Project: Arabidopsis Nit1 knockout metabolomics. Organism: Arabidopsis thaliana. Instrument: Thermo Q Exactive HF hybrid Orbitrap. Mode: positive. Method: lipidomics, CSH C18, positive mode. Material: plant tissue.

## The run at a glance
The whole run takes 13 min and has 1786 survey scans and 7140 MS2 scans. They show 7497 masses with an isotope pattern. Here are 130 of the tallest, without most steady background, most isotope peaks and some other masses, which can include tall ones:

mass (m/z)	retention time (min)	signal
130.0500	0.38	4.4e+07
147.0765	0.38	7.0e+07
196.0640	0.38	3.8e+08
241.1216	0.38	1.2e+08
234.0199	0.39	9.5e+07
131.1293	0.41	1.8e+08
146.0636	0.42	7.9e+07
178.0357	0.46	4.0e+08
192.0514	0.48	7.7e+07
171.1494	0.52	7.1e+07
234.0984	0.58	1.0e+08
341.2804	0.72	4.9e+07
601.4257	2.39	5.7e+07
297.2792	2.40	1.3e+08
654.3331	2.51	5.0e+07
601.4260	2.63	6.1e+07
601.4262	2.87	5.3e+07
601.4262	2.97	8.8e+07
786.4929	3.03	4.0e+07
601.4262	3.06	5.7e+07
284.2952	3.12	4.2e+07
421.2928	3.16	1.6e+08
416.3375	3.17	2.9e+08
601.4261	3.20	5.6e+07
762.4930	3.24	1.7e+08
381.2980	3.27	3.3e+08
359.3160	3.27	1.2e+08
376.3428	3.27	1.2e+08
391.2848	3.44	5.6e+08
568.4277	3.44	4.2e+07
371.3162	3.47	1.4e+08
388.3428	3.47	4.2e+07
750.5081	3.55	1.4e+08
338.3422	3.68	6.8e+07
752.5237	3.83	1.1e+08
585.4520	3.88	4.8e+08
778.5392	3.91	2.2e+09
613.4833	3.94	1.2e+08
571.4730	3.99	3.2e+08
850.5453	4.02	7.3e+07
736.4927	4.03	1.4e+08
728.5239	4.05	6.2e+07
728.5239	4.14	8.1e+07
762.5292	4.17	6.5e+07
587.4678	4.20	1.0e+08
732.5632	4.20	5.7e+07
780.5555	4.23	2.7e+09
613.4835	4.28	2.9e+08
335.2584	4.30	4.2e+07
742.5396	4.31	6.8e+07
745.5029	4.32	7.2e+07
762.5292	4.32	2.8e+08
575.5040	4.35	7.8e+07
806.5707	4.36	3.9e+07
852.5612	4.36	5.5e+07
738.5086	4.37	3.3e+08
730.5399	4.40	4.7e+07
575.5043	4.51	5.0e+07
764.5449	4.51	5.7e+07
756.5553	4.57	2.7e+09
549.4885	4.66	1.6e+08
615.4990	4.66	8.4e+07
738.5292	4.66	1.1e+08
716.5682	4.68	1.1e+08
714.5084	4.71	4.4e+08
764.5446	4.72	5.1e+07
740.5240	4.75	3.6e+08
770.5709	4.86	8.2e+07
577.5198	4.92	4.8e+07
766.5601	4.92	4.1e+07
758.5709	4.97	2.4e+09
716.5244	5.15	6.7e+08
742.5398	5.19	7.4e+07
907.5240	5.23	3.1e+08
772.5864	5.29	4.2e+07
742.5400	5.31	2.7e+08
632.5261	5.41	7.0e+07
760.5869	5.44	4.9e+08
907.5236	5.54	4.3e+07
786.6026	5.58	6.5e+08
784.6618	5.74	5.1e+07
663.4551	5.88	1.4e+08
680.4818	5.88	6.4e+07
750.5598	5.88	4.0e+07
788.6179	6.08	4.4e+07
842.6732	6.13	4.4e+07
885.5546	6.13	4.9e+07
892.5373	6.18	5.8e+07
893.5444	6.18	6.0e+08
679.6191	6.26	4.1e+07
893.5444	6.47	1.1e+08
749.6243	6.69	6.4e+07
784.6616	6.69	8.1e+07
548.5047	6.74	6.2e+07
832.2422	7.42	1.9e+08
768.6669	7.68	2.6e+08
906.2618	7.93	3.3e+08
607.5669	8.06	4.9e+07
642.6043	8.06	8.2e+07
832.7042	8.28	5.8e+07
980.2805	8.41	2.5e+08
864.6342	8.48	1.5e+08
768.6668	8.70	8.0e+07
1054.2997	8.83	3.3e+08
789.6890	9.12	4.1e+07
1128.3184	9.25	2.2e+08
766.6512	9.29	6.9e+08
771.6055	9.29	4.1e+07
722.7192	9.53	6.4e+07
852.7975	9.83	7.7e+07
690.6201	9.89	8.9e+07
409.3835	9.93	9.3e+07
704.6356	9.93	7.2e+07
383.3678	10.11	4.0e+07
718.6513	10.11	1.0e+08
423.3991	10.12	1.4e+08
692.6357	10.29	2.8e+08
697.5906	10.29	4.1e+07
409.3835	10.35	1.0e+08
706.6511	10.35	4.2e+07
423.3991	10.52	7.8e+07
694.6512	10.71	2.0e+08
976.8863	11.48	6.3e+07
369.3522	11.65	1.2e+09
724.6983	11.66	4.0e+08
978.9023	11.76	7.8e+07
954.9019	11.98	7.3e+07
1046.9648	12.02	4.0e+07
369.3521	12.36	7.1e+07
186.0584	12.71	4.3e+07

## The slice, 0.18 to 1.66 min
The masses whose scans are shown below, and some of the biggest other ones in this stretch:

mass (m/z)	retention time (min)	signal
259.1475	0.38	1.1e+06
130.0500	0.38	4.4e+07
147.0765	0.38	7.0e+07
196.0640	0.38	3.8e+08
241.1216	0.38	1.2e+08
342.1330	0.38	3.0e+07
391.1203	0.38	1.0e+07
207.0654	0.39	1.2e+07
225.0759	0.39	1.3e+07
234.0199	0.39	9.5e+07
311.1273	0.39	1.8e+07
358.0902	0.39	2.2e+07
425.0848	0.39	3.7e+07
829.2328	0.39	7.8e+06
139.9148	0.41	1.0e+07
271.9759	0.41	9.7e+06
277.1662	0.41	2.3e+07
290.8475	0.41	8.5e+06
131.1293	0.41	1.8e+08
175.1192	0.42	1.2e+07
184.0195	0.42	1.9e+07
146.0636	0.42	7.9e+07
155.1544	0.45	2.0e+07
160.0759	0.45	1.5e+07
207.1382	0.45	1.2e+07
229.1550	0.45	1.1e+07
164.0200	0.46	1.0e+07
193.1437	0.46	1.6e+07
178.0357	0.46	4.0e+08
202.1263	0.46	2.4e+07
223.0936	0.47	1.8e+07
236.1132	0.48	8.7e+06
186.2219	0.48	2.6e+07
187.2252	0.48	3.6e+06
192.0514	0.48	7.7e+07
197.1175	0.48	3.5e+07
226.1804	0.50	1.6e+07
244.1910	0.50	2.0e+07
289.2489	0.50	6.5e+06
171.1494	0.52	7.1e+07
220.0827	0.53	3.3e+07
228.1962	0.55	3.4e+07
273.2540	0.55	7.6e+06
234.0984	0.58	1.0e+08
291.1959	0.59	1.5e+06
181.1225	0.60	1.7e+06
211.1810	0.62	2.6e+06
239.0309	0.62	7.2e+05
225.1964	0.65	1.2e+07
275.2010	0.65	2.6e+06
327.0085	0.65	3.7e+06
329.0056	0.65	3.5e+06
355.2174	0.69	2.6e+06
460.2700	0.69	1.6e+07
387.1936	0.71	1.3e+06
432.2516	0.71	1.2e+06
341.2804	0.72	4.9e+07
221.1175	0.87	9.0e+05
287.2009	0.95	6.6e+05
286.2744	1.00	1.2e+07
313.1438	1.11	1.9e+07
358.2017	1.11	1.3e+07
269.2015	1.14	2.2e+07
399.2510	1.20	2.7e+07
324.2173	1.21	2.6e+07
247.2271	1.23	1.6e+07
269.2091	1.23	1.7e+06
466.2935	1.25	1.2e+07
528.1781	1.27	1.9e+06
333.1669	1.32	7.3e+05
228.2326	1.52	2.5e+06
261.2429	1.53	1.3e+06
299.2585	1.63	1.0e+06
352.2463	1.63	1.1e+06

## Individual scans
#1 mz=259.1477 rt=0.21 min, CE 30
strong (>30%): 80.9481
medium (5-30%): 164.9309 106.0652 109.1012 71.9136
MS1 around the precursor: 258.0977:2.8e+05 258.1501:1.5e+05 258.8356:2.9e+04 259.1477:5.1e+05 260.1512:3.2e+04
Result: Best ion formula, uncertain: C12H23N2O2S+. Another ion of the same compound would help confirm this.

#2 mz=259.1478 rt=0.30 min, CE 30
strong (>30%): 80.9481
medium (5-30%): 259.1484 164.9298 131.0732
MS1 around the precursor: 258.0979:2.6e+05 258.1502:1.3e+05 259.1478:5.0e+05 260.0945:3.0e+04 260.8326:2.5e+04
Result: Best ion formula, uncertain: C12H23N2O2S+. Another ion of the same compound would help confirm this.

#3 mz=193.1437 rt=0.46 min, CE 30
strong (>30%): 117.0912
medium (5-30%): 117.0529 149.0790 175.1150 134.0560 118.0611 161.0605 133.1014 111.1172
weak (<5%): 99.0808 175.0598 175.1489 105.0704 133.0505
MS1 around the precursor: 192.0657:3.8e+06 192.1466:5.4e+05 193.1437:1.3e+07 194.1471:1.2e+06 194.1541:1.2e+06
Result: Best ion formula, uncertain: C9H21O4+.
Peaks:
m/z 99.0808 C6H11O+
m/z 111.1172 C8H15+
m/z 117.0912 C6H13O2+ (loss of C3H8O2)

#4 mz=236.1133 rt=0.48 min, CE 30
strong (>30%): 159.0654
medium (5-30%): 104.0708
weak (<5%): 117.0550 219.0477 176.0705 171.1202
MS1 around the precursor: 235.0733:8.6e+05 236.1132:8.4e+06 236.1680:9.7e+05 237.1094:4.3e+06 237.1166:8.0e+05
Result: [M+NH4]+ of C9H14O6, probably triacetin, CC(=O)OCC(COC(C)=O)OC(C)=O.
Peaks:
m/z 117.0550 C5H9O3+ (loss of C4H9NO3)
m/z 159.0654 C7H11O4+ (loss of C2H7NO2)
Candidates for C9H14O6 [M+NH4]+, with the chance of each:
triacetin, CC(=O)OCC(COC(C)=O)OC(C)=O 82%
1,1-diacetyloxypropan-2-yl acetate, CC(=O)OC(C)C(OC(C)=O)OC(C)=O 4%
other 14%

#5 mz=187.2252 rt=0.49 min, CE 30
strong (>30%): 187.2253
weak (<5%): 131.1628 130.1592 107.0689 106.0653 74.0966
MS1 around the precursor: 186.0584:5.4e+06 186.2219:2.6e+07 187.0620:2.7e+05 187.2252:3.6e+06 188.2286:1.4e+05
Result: Ion formula C12H28N+; adduct and structure open. What was isolated is the M+1 isotope of that ion.

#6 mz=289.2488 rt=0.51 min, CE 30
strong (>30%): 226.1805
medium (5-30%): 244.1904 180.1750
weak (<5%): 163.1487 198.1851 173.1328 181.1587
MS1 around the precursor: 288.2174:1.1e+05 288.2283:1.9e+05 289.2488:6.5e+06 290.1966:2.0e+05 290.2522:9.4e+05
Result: Best ion formula, uncertain: C15H33N2O3+.
Peaks:
m/z 163.1487 C12H19+
m/z 180.1750 C12H22N+
m/z 226.1805 C13H24NO2+
m/z 244.1904 C13H26NO3+ (loss of C2H7N)

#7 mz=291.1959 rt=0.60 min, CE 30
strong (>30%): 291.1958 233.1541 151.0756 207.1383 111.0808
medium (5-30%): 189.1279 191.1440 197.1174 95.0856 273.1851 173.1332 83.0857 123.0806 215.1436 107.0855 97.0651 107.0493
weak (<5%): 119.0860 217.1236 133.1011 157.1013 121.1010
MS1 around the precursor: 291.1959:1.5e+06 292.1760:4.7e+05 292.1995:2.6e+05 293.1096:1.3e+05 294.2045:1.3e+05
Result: Ion formula C18H27O3+; adduct and structure open.
Peaks:
m/z 83.0857 C6H11+
m/z 95.0856 C7H11+ (loss of C11H16O3)
m/z 97.0651 C6H9O+ (loss of C12H18O2)
m/z 107.0493 C7H7O+ (loss of C11H20O2)
m/z 107.0855 C8H11+ (loss of C10H16O3)
m/z 111.0808 C7H11O+ (loss of C11H16O2)
m/z 119.0860 C9H11+ (loss of C9H16O3)
m/z 123.0806 C8H11O+ (loss of C10H16O2)
m/z 133.1011 C10H13+ (loss of C8H14O3)
m/z 151.0756 C9H11O2+ (loss of C9H16O)
m/z 157.1013 C12H13+ (loss of C6H14O3)
m/z 173.1332 C13H17+ (loss of C5H10O3)
m/z 189.1279 C13H17O+ (loss of C5H10O2)
m/z 191.1440 C13H19O+ (loss of C5H8O2)
m/z 197.1174 C11H17O3+ (loss of C7H10)
m/z 207.1383 C13H19O2+ (loss of C5H8O)
m/z 215.1436 C15H19O+ (loss of C3H8O2)
m/z 217.1236 C14H17O2+ (loss of C4H10O)
m/z 233.1541 C15H21O2+ (loss of C3H6O)
m/z 273.1851 C18H25O2+ (loss of H2O)
m/z 291.1958 precursor

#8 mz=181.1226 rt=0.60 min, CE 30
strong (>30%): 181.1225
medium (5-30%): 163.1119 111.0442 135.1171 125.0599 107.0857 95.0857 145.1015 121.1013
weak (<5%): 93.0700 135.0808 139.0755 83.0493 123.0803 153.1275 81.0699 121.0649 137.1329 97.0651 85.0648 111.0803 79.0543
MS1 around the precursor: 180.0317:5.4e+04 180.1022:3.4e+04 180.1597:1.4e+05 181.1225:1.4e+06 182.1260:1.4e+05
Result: Ion formula C11H17O2+; adduct and structure open.
Peaks:
m/z 81.0699 C6H9+ (loss of C5H8O2)
m/z 83.0493 C5H7O+ (loss of C6H10O)
m/z 93.0700 C7H9+ (loss of C4H8O2)
m/z 95.0857 C7H11+ (loss of C4H6O2)
m/z 107.0857 C8H11+ (loss of C3H6O2)
m/z 111.0442 C6H7O2+ (loss of C5H10)
m/z 121.0649 C8H9O+ (loss of C3H8O)
m/z 123.0803 C8H11O+ (loss of C3H6O)
m/z 125.0599 C7H9O2+ (loss of C4H8)
m/z 135.0808 C9H11O+ (loss of C2H6O)
m/z 135.1171 C10H15+ (loss of CH2O2)
m/z 139.0755 C8H11O2+ (loss of C3H6)
m/z 145.1015 C11H13+ (loss of 2 H2O)
m/z 153.1275 C10H17O+ (loss of CO)
m/z 163.1119 C11H15O+ (loss of H2O)
m/z 181.1225 precursor

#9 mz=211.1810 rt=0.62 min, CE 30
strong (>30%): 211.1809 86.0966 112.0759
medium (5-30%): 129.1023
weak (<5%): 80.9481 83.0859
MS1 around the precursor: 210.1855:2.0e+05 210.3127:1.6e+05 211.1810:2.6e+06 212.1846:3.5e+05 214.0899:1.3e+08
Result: [M+H]+ of C12H22N2O, probably N-cyclohexylpiperidine-1-carboxamide, O=C(NC1CCCCC1)N1CCCCC1.
Peaks:
m/z 86.0966 C5H12N+ (loss of C7H11NO)
m/z 112.0759 C6H10NO+ (loss of C6H13N)
m/z 129.1023 C6H13N2O+ (loss of C6H10)
m/z 211.1809 precursor
Candidates for C12H22N2O [M+H]+, with the chance of each:
N-cyclohexylpiperidine-1-carboxamide, O=C(NC1CCCCC1)N1CCCCC1 72%
other 28%

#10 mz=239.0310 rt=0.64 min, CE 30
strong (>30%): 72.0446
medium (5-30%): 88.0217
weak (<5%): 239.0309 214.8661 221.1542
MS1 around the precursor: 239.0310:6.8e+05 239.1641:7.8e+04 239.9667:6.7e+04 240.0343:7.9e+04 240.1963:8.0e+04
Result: Tentative formulas, best first: C10H11N2OS2+ 0.85. Top candidate: [M+H]+ of C10H10N2OS2. Assuming C10H11N2OS2+: assigned ions: 88.0217 C3H6NS+, 72.0446 C3H6NO+.

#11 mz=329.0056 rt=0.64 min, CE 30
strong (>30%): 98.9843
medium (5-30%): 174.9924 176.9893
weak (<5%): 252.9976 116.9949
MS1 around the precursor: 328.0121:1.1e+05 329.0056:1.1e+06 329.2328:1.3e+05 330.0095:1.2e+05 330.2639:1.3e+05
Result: Best ion formula, uncertain: C9H19Cl3O4P+. What was isolated is the M+2 isotope of that ion.

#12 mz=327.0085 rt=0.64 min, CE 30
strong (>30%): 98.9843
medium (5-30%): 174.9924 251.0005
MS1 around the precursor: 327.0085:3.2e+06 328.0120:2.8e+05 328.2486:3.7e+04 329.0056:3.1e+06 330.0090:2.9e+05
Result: Best ion formula, uncertain: C9H19Cl3O4P+.
Candidates for C9H18Cl3O4P [M+H]+, with the chance of each:
Tris(2-chloropropyl) phosphate, CC(Cl)COP(=O)(OCC(C)Cl)OCC(C)Cl 39%
Tris(1-chloro-2-propyl)phosphate, CC(CCl)OP(=O)(OC(C)CCl)OC(C)CCl 17%
bis(1-chloropropan-2-yl) 2-chloropropyl phosphate, CC(Cl)COP(=O)(OC(C)CCl)OC(C)CCl 6%
1-chloropropan-2-yl bis(2-chloropropyl) phosphate, CC(Cl)COP(=O)(OCC(C)Cl)OC(C)CCl 4%
Tris(3-chloropropyl) phosphate, O=P(OCCCCl)(OCCCCl)OCCCCl 4%
other 30%

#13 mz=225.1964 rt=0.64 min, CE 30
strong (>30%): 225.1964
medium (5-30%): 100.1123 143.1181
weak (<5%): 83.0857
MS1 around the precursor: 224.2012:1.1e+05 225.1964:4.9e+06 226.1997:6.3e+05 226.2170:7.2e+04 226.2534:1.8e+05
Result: Best structure, with high confidence: Dicyclohexylurea, O=C(NC1CCCCC1)NC1CCCCC1 (C13H24N2O, [M+H]+). Class: Organic carbonic acids and derivatives.
Peaks:
m/z 83.0857 C6H11+ (loss of C7H14N2O)
m/z 100.1123 C6H14N+ (loss of C7H11NO)
m/z 143.1181 C7H15N2O+ (loss of C6H10)
m/z 225.1964 precursor
Candidates for C13H24N2O [M+H]+, with the chance of each:
Dicyclohexylurea, O=C(NC1CCCCC1)NC1CCCCC1 98%
other 2%

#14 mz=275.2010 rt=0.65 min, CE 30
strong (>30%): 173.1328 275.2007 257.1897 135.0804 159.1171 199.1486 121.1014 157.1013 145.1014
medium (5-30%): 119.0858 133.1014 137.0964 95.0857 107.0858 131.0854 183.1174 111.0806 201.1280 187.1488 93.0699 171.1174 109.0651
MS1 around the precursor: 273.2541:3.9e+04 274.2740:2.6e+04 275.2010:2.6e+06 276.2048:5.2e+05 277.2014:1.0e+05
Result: Ion formula C18H27O2+; adduct and structure open. Class: Prenol lipids.
Peaks:
m/z 93.0699 C7H9+ (loss of C11H18O2)
m/z 95.0857 C7H11+ (loss of C11H16O2)
m/z 107.0858 C8H11+ (loss of C10H16O2)
m/z 109.0651 C7H9O+ (loss of C11H18O)
m/z 111.0806 C7H11O+ (loss of C11H16O)
m/z 119.0858 C9H11+ (loss of C9H16O2)
m/z 131.0854 C10H11+ (loss of C8H16O2)
m/z 133.1014 C10H13+ (loss of C8H14O2)
m/z 135.0804 C9H11O+ (loss of C9H16O)
m/z 137.0964 C9H13O+ (loss of C9H14O)
m/z 145.1014 C11H13+ (loss of C7H14O2)
m/z 157.1013 C12H13+ (loss of C6H14O2)
m/z 159.1171 C12H15+ (loss of C6H12O2)
m/z 171.1174 C13H15+ (loss of C5H12O2)
m/z 173.1328 C13H17+ (loss of C5H10O2)
m/z 187.1488 C14H19+ (loss of C4H8O2)
m/z 199.1486 C15H19+ (loss of C3H8O2)
m/z 201.1280 C14H17O+ (loss of C4H10O)
m/z 257.1897 C18H25O+ (loss of H2O)
m/z 275.2007 precursor

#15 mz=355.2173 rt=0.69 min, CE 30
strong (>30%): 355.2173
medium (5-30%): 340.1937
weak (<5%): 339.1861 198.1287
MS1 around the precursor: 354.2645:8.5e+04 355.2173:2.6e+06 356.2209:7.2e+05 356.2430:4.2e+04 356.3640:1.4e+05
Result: Ion formula C25H27N2+; adduct and structure open.
Peaks:
m/z 198.1287 C14H16N+ (loss of C11H11N)
m/z 339.1861 C24H23N2+ (loss of CH4)
m/z 340.1937 C24H24N2+•
m/z 355.2173 precursor

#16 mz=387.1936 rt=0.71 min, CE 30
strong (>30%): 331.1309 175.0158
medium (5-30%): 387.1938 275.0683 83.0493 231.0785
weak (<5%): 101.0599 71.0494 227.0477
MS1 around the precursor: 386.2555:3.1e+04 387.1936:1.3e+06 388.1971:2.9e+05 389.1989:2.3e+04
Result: Best ion formula, uncertain: C21H27N2O5+.

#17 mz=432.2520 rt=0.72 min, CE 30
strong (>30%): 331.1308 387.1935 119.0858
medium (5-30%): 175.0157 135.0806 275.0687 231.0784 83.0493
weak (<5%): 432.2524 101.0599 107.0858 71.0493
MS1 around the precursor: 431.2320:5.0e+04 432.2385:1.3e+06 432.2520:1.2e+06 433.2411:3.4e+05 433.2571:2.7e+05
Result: Neutral losses: C2H7N to 387.1935. Tentative formulas, best first: C21H39NO6P+ 0.76. Top candidate: [M+H]+ of C21H38NO6P. Assuming C21H39NO6P+: fragment formulas: 387.1935 C19H32O6P+, 331.1308 C15H24O6P+, 275.0687 C11H16O6P+, 231.0784 C10H16O4P+, 175.0157 C6H8O4P+, 135.0806 C9H11O+, 119.0858 C9H11+, 83.0493 C5H7O+. The spectrum may be mixed.

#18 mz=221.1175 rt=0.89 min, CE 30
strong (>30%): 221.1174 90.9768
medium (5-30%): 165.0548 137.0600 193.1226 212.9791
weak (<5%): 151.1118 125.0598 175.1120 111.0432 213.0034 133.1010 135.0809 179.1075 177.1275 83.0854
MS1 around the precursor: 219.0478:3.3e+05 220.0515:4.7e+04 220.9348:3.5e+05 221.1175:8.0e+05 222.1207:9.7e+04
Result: Ion formula C13H17O3+; adduct and structure open.
Peaks:
m/z 111.0432 C6H7O2+ (loss of C7H10O)
m/z 125.0598 C7H9O2+ (loss of C6H8O)
m/z 133.1010 C10H13+ (loss of C3H4O3)
m/z 137.0600 C8H9O2+ (loss of C5H8O)
m/z 151.1118 C10H15O+ (loss of C3H2O2)
m/z 165.0548 C9H9O3+ (loss of C4H8)
m/z 175.1120 C12H15O+ (loss of CH2O2)
m/z 193.1226 C12H17O2+ (loss of CO)
m/z 221.1174 precursor

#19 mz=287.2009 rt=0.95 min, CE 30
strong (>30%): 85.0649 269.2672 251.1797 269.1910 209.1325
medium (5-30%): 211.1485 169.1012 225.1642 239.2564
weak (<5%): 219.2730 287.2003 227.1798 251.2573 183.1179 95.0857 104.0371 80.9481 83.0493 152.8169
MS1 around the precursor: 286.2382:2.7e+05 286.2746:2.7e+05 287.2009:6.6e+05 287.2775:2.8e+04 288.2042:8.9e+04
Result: Ion C19H27O2+, likely [M+H]+ of C19H26O2; structure open.
Peaks:
m/z 85.0649 C5H9O+
m/z 169.1012 C13H13+ (loss of C6H14O2)
m/z 209.1325 C16H17+
m/z 211.1485 C16H19+ (loss of C3H8O2)
m/z 225.1642 C17H21+ (loss of C2H6O2)
m/z 227.1798 C17H23+ (loss of C2H4O2)
m/z 251.1797 C19H23+ (loss of 2 H2O)
m/z 269.1910 C19H25O+ (loss of H2O)
m/z 287.2003 precursor
Candidates for C19H26O2 [M+H]+, with the chance of each:
CC12CCC3C(=CC=C4CC(O)CCC43C)C1CCC2=O 7%
19-Nor-4-hydroxyabieta-8,11,13-trien-7-one, CC(C)c1ccc2c(c1)C(=O)CC1C(C)(O)CCCC21C 4%
other 89%

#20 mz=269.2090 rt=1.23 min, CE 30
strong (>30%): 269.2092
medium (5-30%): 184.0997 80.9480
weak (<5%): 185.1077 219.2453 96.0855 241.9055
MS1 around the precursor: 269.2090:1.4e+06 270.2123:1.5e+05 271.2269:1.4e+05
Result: Ion formula C14H30NaO3+; adduct and structure open. Another ion of the same compound would help confirm this.

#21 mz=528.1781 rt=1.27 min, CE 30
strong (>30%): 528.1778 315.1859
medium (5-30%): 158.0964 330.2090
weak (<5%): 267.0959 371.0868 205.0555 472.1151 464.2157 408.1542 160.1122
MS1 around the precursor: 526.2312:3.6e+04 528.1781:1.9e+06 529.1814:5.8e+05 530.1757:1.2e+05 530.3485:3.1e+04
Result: Low-mass fragments fit 158.0964 C11H12N+. Tentative formulas, best first: C24H31N3NaO7S+ 0.19.

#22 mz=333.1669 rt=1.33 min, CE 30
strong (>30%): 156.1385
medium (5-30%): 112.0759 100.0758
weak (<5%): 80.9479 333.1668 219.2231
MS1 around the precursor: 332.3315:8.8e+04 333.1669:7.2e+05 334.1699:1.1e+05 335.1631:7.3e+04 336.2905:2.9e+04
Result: Tentative formulas, best first: C15H29N2O2S2+ 0.87. Top candidate: [M+H]+ of C15H28N2O2S2. Assuming C15H29N2O2S2+: fragment formulas: 156.1385 C9H18NO+, 112.0759 C6H10NO+, 100.0758 C5H10NO+.

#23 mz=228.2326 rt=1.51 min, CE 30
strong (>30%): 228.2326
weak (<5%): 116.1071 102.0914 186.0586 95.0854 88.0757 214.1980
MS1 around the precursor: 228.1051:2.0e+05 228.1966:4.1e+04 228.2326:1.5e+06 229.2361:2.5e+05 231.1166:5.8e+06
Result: Tentatively Tetradecanamide, CCCCCCCCCCCCCC(N)=O or a related isomer (C14H29NO, [M+H]+). Class: Fatty Acyls.
Peaks:
m/z 88.0757 C4H10NO+ (loss of C10H20)
m/z 95.0854 C7H11+
m/z 102.0914 C5H12NO+ (loss of C9H18)
m/z 116.1071 C6H14NO+ (loss of C8H16)
m/z 228.2326 precursor

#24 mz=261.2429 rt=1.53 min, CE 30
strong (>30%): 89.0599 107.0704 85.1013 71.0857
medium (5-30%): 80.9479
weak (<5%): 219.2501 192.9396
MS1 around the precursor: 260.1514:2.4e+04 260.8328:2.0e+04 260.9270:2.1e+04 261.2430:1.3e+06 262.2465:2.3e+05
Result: [M+H]+ of C15H32O3; probably 2-(2-undecoxyethoxy)ethanol, CCCCCCCCCCCOCCOCCO or a near isomer. Class: Organooxygen compounds.
Peaks:
m/z 71.0857 C5H11+ (loss of C10H22O3)
m/z 85.1013 C6H13+ (loss of C9H20O3)
m/z 107.0704 C4H11O3+ (loss of C11H22)

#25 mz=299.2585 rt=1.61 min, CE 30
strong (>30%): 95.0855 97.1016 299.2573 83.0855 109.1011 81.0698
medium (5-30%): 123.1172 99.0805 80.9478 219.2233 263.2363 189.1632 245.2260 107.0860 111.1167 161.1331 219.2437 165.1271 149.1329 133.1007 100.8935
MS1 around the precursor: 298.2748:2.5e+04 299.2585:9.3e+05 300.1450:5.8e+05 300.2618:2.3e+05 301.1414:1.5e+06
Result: Ion C18H35O3+, likely [M+H]+ of C18H34O3; structure open.
Peaks:
m/z 81.0698 C6H9+
m/z 83.0855 C6H11+
m/z 95.0855 C7H11+
m/z 97.1016 C7H13+
m/z 99.0805 C6H11O+
m/z 107.0860 C8H11+
m/z 109.1011 C8H13+ (loss of C10H22O3)
m/z 111.1167 C8H15+ (loss of C10H20O3)
m/z 123.1172 C9H15+ (loss of C9H20O3)
m/z 133.1007 C10H13+
m/z 149.1329 C11H17+
m/z 161.1331 C12H17+
m/z 245.2260 C18H29+ (loss of 3 H2O)
m/z 299.2573 precursor

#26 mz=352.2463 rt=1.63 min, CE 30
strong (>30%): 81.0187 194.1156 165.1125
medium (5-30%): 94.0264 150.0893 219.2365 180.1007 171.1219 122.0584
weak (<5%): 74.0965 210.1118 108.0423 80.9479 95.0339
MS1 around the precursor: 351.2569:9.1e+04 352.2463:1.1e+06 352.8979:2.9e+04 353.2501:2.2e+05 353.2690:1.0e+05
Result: Ion C18H35NNaO4+, likely [M+Na]+ of C18H35NO4; structure open.
Peaks:
m/z 74.0965 C4H12N+
m/z 94.0264 C3H5NNaO+
m/z 108.0423 C4H7NNaO+
m/z 122.0584 C5H9NNaO+
m/z 150.0893 C7H13NNaO+
m/z 165.1125 C7H17O4+ (loss of C11H18NNa)
m/z 180.1007 C8H15NNaO2+ (loss of C10H20O2)
m/z 194.1156 C9H17NNaO2+ (loss of C9H18O2)
Candidates for C18H35NO4 [M+Na]+, with the chance of each:
CCCCCCCCC1OOC(CCCCCCCC(N)=O)O1 (in silico) 19%
other 81%

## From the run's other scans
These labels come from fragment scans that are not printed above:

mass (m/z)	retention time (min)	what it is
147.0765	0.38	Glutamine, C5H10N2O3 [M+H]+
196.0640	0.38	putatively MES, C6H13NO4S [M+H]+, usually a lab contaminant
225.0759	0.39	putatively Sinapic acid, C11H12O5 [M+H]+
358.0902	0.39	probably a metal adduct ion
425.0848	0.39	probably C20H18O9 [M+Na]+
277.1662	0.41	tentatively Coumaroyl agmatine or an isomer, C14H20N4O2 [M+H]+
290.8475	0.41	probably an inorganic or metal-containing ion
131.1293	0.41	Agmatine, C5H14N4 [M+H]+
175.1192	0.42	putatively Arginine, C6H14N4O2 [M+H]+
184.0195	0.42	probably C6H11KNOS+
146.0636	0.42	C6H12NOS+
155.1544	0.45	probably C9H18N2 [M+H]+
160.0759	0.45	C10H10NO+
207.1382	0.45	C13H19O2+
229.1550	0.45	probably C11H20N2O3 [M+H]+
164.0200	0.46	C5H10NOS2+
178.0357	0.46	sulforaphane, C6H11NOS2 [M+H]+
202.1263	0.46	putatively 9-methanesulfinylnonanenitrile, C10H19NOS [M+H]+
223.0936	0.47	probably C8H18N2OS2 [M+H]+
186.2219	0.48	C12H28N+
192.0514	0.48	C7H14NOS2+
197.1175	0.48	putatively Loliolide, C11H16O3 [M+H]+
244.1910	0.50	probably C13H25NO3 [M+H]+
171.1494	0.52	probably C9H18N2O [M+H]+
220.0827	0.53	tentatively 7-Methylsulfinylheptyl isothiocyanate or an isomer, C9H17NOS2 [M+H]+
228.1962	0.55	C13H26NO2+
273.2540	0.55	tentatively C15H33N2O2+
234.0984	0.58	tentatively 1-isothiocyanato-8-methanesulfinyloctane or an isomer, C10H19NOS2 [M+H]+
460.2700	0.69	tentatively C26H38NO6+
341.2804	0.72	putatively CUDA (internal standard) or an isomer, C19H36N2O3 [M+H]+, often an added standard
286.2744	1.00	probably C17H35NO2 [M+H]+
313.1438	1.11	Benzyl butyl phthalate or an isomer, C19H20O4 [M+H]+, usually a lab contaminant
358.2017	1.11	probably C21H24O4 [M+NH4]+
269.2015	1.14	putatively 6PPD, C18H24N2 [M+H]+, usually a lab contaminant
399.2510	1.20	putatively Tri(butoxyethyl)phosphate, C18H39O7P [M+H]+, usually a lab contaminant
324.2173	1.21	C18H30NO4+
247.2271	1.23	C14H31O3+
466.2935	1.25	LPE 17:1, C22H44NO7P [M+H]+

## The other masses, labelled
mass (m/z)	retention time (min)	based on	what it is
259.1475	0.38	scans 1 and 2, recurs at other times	tentatively C12H23N2O2S+ (perhaps background, or a peak's tail)
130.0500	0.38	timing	probably [M+H-NH3]+ of the molecule that gives 147.0765 (Glutamine)
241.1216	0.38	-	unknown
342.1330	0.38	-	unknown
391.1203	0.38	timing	probably [2M+H]+ of the molecule that gives 196.0640 (putatively MES), usually a lab contaminant
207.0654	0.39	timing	probably [M+H-H2O]+ of the molecule that gives 225.0759 (putatively Sinapic acid)
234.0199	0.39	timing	probably [M+K]+ of the molecule that gives 196.0640 (putatively MES), usually a lab contaminant
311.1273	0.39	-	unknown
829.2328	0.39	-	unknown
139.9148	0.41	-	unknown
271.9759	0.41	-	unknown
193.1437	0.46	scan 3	tentatively C9H21O4+
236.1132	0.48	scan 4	likely triacetin, C9H14O6 [M+NH4]+
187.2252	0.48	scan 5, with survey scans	probably an isotope peak of 186.2219
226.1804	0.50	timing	probably [M+H-H2O]+ of the molecule that gives 244.1910 (C13H25NO3)
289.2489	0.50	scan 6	tentatively C15H33N2O3+
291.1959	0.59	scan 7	C18H27O3+
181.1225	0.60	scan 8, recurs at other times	C11H17O2+ (perhaps background, or a peak's tail)
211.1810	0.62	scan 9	likely N-cyclohexylpiperidine-1-carboxamide, C12H22N2O [M+H]+, usually a lab contaminant
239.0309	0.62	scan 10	unknown
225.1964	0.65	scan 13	Dicyclohexylurea, C13H24N2O [M+H]+, usually a lab contaminant
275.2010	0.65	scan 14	C18H27O2+
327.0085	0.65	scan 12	tentatively C9H19Cl3O4P+
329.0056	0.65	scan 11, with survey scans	probably an isotope peak of 327.0085
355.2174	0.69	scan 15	C25H27N2+
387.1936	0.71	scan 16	tentatively C21H27N2O5+
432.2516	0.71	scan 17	unknown
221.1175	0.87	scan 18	C13H17O3+
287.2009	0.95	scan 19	probably C19H26O2 [M+H]+
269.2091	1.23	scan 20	probably C14H30NaO3+
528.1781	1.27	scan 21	unknown
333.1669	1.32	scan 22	unknown
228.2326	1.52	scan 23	tentatively Tetradecanamide or an isomer, C14H29NO [M+H]+, usually a lab contaminant
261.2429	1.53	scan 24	likely 2-(2-undecoxyethoxy)ethanol or an isomer, C15H32O3 [M+H]+, usually a lab contaminant
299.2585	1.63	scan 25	probably C18H34O3 [M+H]+
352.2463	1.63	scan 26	probably C18H35NO4 [M+Na]+

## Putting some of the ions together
- At 0.38 min, 3 masses probably come from one molecule, putatively MES (C6H13NO4S), usually a lab contaminant: 196.0640 [M+H]+, 234.0199 [M+K]+ and 391.1203 [2M+H]+.
- At 0.38 min, 2 masses probably come from one molecule, Glutamine (C5H10N2O3): 147.0765 [M+H]+ and 130.0500 [M+H-NH3]+.
- At 0.39 min, 2 masses probably come from one molecule, putatively Sinapic acid (C11H12O5): 225.0759 [M+H]+ and 207.0654 [M+H-H2O]+.
- At 0.50 min, 2 masses probably come from one molecule, C13H25NO3: 244.1910 [M+H]+ and 226.1804 [M+H-H2O]+.